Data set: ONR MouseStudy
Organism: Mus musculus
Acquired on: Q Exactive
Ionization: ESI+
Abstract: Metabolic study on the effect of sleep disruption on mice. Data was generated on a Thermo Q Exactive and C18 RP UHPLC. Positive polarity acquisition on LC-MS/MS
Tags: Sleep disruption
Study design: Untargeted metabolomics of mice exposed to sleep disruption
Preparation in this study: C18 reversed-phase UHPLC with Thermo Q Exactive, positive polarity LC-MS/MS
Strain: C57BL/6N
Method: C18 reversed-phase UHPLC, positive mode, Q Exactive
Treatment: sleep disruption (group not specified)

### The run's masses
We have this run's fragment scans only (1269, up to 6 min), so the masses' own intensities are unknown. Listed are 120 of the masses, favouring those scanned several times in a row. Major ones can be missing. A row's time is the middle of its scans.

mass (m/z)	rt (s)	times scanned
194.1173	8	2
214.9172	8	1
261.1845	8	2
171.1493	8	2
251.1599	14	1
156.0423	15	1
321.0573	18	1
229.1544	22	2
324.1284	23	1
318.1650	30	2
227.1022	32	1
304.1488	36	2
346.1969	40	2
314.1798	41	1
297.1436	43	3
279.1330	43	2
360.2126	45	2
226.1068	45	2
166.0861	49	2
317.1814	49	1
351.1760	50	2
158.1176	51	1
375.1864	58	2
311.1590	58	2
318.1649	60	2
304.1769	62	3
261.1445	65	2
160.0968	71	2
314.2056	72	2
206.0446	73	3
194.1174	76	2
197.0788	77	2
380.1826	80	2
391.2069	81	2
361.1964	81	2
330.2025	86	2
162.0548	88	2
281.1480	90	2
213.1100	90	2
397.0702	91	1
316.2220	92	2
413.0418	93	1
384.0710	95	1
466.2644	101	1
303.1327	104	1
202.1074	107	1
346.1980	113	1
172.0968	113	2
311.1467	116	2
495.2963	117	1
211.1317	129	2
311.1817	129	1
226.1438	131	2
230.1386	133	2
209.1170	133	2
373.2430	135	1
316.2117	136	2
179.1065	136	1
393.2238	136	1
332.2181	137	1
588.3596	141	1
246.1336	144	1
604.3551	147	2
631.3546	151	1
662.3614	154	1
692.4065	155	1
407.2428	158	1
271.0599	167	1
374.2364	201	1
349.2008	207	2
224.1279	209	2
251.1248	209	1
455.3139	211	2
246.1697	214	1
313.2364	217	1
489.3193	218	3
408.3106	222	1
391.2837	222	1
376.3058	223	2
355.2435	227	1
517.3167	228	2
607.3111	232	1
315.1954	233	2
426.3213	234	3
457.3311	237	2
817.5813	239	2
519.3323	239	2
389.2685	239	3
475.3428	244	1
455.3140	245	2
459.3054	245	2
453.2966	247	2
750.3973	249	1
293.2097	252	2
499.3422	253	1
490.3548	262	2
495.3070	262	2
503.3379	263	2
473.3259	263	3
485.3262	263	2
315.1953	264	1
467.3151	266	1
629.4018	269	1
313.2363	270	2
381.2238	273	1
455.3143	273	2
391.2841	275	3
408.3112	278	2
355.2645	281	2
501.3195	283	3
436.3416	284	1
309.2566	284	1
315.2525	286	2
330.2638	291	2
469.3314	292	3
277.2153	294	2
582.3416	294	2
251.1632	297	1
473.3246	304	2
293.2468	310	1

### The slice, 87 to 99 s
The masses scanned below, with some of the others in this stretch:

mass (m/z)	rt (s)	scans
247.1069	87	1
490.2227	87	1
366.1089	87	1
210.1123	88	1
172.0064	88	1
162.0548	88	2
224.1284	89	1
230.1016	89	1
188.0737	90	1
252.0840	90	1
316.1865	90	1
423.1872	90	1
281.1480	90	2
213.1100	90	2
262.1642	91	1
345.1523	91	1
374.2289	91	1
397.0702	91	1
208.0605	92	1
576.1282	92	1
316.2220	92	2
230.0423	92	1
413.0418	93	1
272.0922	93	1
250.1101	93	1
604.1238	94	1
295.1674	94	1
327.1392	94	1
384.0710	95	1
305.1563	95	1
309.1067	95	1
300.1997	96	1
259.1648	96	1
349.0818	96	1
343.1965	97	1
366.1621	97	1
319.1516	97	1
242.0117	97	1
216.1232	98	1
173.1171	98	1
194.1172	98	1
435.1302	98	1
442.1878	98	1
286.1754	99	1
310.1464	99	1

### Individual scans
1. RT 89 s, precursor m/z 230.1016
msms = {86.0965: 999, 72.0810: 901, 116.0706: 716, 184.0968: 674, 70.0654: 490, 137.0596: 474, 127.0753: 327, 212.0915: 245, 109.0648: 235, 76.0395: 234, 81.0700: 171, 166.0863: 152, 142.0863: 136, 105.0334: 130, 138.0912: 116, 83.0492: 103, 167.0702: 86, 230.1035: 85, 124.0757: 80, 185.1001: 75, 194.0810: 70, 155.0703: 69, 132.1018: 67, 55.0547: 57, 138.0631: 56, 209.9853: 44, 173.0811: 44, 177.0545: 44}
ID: A weak lead: FA 8:2;O2 amide of glycine, C10H15NO5, [M+H]+.
Peak assignments:
  m/z 230.1035 precursor
  m/z 212.0915 C10H14NO4+
  m/z 194.0810 C10H12NO3+
  m/z 184.0968 C9H14NO3+
  m/z 177.0545 C10H9O3+
  m/z 173.0811 C8H13O4+
  m/z 167.0702 C9H11O3+
  m/z 166.0863 C9H12NO2+
  m/z 155.0703 C8H11O3+
  m/z 142.0863 C7H12NO2+
  m/z 138.0912 C8H12NO+
  m/z 137.0596 C8H9O2+
  m/z 132.1018 C6H14NO2+
  m/z 127.0753 C7H11O2+
  m/z 124.0757 C7H10NO+
  m/z 116.0706 C5H10NO2+
  m/z 109.0648 C7H9O+
  m/z 105.0334 C7H5O+
  m/z 86.0965 C5H12N+
  m/z 83.0492 C5H7O+
  m/z 81.0700 C6H9+
  m/z 76.0395 C2H6NO2+
  m/z 72.0810 C4H10N+
  m/z 70.0654 C4H8N+
  m/z 55.0547 C4H7+

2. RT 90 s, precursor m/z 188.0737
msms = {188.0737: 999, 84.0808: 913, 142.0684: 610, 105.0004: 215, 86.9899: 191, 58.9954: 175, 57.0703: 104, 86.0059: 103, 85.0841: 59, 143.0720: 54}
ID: The ion is C8H14NO2S+. Likely class: Carboxylic acids and derivatives.
Peak assignments:
  m/z 188.0737 precursor
  m/z 142.0684 C7H12NS+
  m/z 105.0004 C3H5O2S+
  m/z 86.9899 C3H3OS+
  m/z 86.0059 C3H4NS+
  m/z 84.0808 C5H10N+
  m/z 58.9954 C2H3S+
  m/z 57.0703 C4H9+

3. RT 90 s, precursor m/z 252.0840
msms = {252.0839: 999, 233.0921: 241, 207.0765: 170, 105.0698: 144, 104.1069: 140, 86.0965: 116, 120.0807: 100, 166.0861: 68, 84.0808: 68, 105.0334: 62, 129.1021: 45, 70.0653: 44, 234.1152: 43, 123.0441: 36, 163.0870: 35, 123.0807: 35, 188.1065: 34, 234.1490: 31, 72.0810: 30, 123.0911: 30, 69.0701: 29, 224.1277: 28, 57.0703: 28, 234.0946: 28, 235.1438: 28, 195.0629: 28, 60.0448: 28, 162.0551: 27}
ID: Appears at about the same time as scan 1, and the two masses fit one molecule, C10H15NO5, as [M+H]+ there and [M+Na]+ here. The ion is then C10H15NNaO5+.

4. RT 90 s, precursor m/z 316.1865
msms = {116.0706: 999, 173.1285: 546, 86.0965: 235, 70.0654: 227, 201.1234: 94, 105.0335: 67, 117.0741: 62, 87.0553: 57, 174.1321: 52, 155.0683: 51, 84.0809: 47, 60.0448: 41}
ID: C14H26N3O5+; most likely C14H25N3O5 as [M+H]+. No structure assigned. Likely class: Carboxylic acids and derivatives.
Possible structures for C14H25N3O5 [M+H]+ (probability):
  Ser-Ile-Pro, CCC(C)C(NC(=O)C(N)CO)C(=O)N1CCCC1C(=O)O (0.22)
  Ser-Leu-Pro, CC(C)CC(NC(=O)C(N)CO)C(=O)N1CCCC1C(=O)O (0.17)
  other (0.61)
Peak assignments:
  m/z 201.1234 C9H17N2O3+
  m/z 173.1285 C8H17N2O2+
  m/z 116.0706 C5H10NO2+
  m/z 105.0335 C7H5O+
  m/z 87.0553 C3H7N2O+
  m/z 86.0965 C5H12N+
  m/z 84.0809 C5H10N+
  m/z 70.0654 C4H8N+
  m/z 60.0448 C2H6NO+

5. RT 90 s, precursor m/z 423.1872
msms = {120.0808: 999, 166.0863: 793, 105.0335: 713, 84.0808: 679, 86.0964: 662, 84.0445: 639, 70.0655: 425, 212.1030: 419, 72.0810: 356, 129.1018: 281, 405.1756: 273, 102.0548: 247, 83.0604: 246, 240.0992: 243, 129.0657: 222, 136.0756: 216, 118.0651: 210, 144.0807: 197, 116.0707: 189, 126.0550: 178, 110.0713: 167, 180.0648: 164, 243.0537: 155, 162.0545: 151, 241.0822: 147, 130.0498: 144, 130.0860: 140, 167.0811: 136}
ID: C19H27N4O7+; most likely C19H26N4O7 as [M+H]+. No structure assigned.
Possible structures for C19H26N4O7 [M+H]+ (probability):
  Gln-Glu-Phe, NC(=O)CCC(N)C(=O)NC(CCC(=O)O)C(=O)NC(Cc1ccccc1)C(=O)O (0.27)
  Glu-Gln-Phe, NC(=O)CCC(NC(=O)C(N)CCC(=O)O)C(=O)NC(Cc1ccccc1)C(=O)O (0.10)
  other (0.63)
Peak assignments:
  m/z 405.1756 C19H25N4O6+
  m/z 243.0537 C13H9NO4+•
  m/z 241.0822 C10H13N2O5+
  m/z 212.1030 C9H14N3O3+
  m/z 180.0648 C9H10NO3+
  m/z 167.0811 C8H11N2O2+
  m/z 166.0863 C9H12NO2+
  m/z 162.0545 C9H8NO2+
  m/z 144.0807 C10H10N+
  m/z 136.0756 C8H10NO+
  m/z 130.0860 C6H12NO2+
  m/z 130.0498 C5H8NO3+
  m/z 129.1018 C6H13N2O+
  m/z 129.0657 C5H9N2O2+
  m/z 126.0550 C6H8NO2+
  m/z 120.0808 C8H10N+
  m/z 118.0651 C8H8N+
  m/z 116.0707 C5H10NO2+
  m/z 110.0713 C5H8N3+
  m/z 105.0335 C7H5O+
  m/z 102.0548 C4H8NO2+
  m/z 86.0964 C5H12N+
  m/z 84.0808 C5H10N+
  m/z 84.0445 C4H6NO+
  m/z 83.0604 C4H7N2+
  m/z 72.0810 C4H10N+
  m/z 70.0655 C4H8N+

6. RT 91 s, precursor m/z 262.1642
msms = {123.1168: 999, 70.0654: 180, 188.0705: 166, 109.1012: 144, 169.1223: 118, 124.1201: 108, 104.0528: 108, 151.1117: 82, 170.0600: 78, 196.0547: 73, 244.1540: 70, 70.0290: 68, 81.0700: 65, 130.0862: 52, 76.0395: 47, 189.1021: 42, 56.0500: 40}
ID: C12H24NO5+; most likely C12H23NO5 as [M+H]+. No structure assigned.
Peak assignments:
  m/z 244.1540 C12H22NO4+
  m/z 169.1223 C10H17O2+
  m/z 151.1117 C10H15O+
  m/z 130.0862 C6H12NO2+
  m/z 123.1168 C9H15+
  m/z 109.1012 C8H13+
  m/z 81.0700 C6H9+
  m/z 76.0395 C2H6NO2+
  m/z 70.0654 C4H8N+
  m/z 70.0290 C3H4NO+
  m/z 56.0500 C3H6N+

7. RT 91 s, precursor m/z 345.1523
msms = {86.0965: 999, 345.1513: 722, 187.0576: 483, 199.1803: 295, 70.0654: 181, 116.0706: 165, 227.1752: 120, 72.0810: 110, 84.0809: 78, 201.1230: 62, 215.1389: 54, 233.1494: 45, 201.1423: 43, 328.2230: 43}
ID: By mass alone: 116.0706 C5H10NO2+, 86.0965 C5H12N+, 84.0809 C5H10N+, 72.0810 C4H10N+, 70.0654 C4H8N+. Commonly read as 86.0965 (leucine or isoleucine immonium), 70.0654 (proline immonium), though other structures fit.

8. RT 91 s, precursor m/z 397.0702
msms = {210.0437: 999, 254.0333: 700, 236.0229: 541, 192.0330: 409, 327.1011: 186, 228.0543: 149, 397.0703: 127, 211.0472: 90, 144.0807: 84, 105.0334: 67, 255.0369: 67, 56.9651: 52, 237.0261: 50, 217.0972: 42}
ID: Candidate ion formulas, none certain: C16H17N2O8S+ 0.37. By mass alone: 144.0807 C10H10N+.

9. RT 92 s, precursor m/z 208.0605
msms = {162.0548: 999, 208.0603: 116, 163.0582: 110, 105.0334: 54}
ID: C10H10NO4+; most likely C10H9NO4 as [M+H]+. No structure assigned.
Peak assignments:
  m/z 208.0603 precursor
  m/z 162.0548 C9H8NO2+
  m/z 105.0334 C7H5O+

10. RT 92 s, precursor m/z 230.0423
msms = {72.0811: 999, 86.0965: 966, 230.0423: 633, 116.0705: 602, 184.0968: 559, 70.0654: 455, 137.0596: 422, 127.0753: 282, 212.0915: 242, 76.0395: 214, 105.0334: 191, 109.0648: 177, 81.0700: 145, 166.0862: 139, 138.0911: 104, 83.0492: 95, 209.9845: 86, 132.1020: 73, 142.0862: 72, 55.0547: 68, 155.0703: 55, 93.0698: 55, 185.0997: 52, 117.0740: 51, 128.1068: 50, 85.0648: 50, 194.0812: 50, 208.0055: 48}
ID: Comes out with scan 9, and the two masses fit one molecule, C10H9NO4, as [M+H]+ there and [M+Na]+ here. That would make the ion C10H9NNaO4+.

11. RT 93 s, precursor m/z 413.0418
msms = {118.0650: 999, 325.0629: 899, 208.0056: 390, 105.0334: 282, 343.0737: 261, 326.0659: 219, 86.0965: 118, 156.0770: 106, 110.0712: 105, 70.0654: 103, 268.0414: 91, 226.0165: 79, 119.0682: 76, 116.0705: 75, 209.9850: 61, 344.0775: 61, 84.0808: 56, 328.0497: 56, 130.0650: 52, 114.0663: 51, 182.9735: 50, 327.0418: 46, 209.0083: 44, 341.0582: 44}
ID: Likely iron adduct ion: FeC18H17N2O6+.

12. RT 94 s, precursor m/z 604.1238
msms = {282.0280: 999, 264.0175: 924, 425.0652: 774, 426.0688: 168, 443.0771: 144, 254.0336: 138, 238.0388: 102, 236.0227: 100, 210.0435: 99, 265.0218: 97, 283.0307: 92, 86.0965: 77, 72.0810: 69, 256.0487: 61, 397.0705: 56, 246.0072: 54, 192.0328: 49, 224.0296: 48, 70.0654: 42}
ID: By mass alone: 86.0965 C5H12N+, 72.0810 C4H10N+.

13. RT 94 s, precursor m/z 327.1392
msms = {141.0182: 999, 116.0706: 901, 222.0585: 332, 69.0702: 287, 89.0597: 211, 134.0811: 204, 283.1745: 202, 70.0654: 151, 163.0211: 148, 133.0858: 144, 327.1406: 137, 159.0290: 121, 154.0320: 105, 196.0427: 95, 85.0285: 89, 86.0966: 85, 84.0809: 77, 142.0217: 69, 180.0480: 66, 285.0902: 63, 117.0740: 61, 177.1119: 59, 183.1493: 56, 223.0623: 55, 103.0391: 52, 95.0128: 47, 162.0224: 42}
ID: By mass alone: 134.0811 C5H12NO3+, 116.0706 C5H10NO2+, 103.0391 C4H7O3+, 89.0597 C4H9O2+, 86.0966 C5H12N+, 85.0285 C4H5O2+, 84.0809 C5H10N+, 70.0654 C4H8N+, 69.0702 C5H9+. Commonly read as 89.0597 (polyethylene glycol unit), 70.0654 (proline immonium), though other structures fit.

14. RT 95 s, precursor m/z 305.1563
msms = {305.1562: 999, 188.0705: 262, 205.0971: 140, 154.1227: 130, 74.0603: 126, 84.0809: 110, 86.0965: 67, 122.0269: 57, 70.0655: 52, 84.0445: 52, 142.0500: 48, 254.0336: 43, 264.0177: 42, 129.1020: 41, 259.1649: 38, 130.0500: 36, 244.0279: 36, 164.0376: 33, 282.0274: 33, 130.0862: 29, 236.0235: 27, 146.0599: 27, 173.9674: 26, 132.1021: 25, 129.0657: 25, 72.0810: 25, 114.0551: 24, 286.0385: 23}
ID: By mass alone: 129.0657 C5H9N2O2+, 86.0965 C5H12N+, 84.0809 C5H10N+, 84.0445 C4H6NO+, 74.0603 C3H8NO+, 72.0810 C4H10N+, 70.0655 C4H8N+. Commonly read as 86.0965 (leucine or isoleucine immonium), 84.0809 (lysine or pipecolate immonium), 84.0445 (glutamate or glutamine fragment), though other structures fit.

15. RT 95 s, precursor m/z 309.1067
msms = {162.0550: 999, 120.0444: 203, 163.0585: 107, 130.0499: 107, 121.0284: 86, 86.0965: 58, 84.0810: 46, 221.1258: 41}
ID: Likely 2-[(4-acetamidobenzoyl)amino]pentanedioic acid, CC(=O)Nc1ccc(C(=O)NC(CCC(=O)O)C(=O)O)cc1 (C14H16N2O6, [M+H]+).
Possible structures for C14H16N2O6 [M+H]+ (probability):
  2-[(4-acetamidobenzoyl)amino]pentanedioic acid, CC(=O)Nc1ccc(C(=O)NC(CCC(=O)O)C(=O)O)cc1 (0.73)
  other (0.27)
Peak assignments:
  m/z 162.0550 C9H8NO2+
  m/z 130.0499 C5H8NO3+
  m/z 121.0284 C7H5O2+
  m/z 120.0444 C7H6NO+
  m/z 86.0965 C5H12N+
  m/z 84.0810 C5H10N+

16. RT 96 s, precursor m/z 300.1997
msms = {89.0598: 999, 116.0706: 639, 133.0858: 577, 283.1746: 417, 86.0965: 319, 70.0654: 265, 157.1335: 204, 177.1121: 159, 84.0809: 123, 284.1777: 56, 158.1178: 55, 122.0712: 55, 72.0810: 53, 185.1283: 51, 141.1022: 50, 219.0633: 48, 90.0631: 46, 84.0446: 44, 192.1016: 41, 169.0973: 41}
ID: Mass differences fit NH3 to 283.1746. By mass alone: 158.1178 C8H16NO2+, 116.0706 C5H10NO2+, 89.0598 C4H9O2+, 86.0965 C5H12N+, 84.0809 C5H10N+, 72.0810 C4H10N+, 70.0654 C4H8N+. Commonly read as 89.0598 (polyethylene glycol unit), 86.0965 (leucine or isoleucine immonium), 70.0654 (proline immonium), though other structures fit.

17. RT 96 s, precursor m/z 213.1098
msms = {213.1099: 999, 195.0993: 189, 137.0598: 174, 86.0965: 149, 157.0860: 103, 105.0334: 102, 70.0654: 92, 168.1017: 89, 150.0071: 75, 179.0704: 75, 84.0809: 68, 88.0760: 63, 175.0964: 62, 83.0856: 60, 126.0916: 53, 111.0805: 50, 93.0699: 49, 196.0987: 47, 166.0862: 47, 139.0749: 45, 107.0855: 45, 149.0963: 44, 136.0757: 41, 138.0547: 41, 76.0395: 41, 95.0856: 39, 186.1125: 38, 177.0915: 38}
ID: Mass differences fit H2O to 195.0993. By mass alone: 157.0860 C8H13O3+, 88.0760 C4H10NO+, 84.0809 C5H10N+, 83.0856 C6H11+, 76.0395 C2H6NO2+, 70.0654 C4H8N+. Commonly read as 84.0809 (lysine or pipecolate immonium), 70.0654 (proline immonium), though other structures fit.

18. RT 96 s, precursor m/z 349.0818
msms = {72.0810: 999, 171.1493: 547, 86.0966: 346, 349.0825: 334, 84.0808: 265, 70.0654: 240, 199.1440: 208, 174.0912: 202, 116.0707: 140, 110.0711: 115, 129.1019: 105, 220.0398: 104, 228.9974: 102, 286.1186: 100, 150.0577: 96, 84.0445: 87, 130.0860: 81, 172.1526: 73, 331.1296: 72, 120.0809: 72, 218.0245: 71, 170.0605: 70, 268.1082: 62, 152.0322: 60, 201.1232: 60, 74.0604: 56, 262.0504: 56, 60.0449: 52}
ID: Mass differences fit C5H7NO3 to 220.0398. By mass alone: 120.0809 C8H10N+, 116.0707 C5H10NO2+, 110.0711 C5H8N3+, 86.0966 C5H12N+, 84.0808 C5H10N+, 84.0445 C4H6NO+, 74.0604 C3H8NO+, 72.0810 C4H10N+, 70.0654 C4H8N+, 60.0449 C2H6NO+. Commonly read as 86.0966 (leucine or isoleucine immonium), 84.0808 (lysine or pipecolate immonium), 70.0654 (proline immonium), though other structures fit.

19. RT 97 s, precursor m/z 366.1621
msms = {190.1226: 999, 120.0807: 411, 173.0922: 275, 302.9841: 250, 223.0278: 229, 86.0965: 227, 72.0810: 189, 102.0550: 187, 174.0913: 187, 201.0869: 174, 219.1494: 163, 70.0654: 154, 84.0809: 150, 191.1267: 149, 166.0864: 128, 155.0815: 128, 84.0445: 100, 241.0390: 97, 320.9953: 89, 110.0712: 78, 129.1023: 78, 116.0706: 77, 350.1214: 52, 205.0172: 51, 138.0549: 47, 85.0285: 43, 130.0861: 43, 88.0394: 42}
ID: By mass alone: 120.0807 C8H10N+, 116.0706 C5H10NO2+, 102.0550 C4H8NO2+, 86.0965 C5H12N+, 84.0809 C5H10N+, 84.0445 C4H6NO+, 72.0810 C4H10N+, 70.0654 C4H8N+. Commonly read as 120.0807 (phenylalanine immonium), 86.0965 (leucine or isoleucine immonium), 70.0654 (proline immonium), though other structures fit.

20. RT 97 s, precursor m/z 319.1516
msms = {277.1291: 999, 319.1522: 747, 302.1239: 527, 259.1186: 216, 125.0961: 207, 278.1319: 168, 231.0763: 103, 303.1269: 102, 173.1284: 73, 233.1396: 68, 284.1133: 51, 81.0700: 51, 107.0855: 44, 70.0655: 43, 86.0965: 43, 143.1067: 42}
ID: Best ion formula, uncertain: C14H19N6O3+.
Peak assignments:
  m/z 319.1522 precursor
  m/z 302.1239 C14H16N5O3+
  m/z 284.1133 C14H14N5O2+
  m/z 277.1291 C13H17N4O3+
  m/z 259.1186 C13H15N4O2+
  m/z 233.1396 C12H17N4O+
  m/z 231.0763 C12H11N2O3+
  m/z 143.1067 C8H15O2+
  m/z 125.0961 C8H13O+
  m/z 107.0855 C8H11+
  m/z 86.0965 C5H12N+
  m/z 81.0700 C6H9+
  m/z 70.0655 C4H8N+

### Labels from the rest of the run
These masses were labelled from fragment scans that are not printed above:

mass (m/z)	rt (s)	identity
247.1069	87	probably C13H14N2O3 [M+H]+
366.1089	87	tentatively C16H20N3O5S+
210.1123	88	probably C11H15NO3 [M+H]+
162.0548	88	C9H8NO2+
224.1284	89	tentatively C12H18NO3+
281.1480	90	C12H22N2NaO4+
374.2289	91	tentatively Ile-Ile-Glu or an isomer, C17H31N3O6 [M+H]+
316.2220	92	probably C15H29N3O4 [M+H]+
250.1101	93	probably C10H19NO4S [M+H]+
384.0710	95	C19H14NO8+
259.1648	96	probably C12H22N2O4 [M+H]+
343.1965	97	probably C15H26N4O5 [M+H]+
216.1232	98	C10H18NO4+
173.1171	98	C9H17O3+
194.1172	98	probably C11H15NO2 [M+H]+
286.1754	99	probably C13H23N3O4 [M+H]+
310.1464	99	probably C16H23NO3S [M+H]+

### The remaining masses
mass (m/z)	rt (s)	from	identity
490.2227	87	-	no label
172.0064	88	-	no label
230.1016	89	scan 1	tentatively FA 8:2;O2 amide of glycine, C10H15NO5 [M+H]+
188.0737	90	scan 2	C8H14NO2S+
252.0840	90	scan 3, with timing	probably [M+Na]+ of the molecule that gives 230.1016 (tentatively FA 8:2;O2 amide of glycine)
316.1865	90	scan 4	probably C14H25N3O5 [M+H]+
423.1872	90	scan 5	probably C19H26N4O7 [M+H]+
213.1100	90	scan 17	no label
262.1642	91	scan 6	probably C12H23NO5 [M+H]+
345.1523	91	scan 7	no label
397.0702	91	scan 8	no label
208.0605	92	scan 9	probably C10H9NO4 [M+H]+
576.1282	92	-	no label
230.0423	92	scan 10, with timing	probably [M+Na]+ of the molecule that gives 208.0605 (C10H9NO4)
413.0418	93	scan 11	probably an iron adduct ion
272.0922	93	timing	probably [M+Na]+ of the molecule that gives 250.1101 (C10H19NO4S)
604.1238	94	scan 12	no label
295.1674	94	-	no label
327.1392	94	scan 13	no label
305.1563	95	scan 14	no label
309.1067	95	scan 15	likely 2-[(4-acetamidobenzoyl)amino]pentanedioic acid, C14H16N2O6 [M+H]+
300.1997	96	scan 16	no label
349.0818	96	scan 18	no label
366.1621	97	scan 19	no label
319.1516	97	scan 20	tentatively C14H19N6O3+
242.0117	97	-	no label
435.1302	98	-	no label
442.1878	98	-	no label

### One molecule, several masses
- At 89 s, 2 masses probably come from one molecule, tentatively FA 8:2;O2 amide of glycine (C10H15NO5): 230.1016 [M+H]+ and 252.0840 [M+Na]+.
- At 92 s, 2 masses probably come from one molecule, C10H9NO4: 208.0605 [M+H]+ and 230.0423 [M+Na]+.
- At 93 s, 2 masses probably come from one molecule, C10H19NO4S: 250.1101 [M+H]+ and 272.0922 [M+Na]+.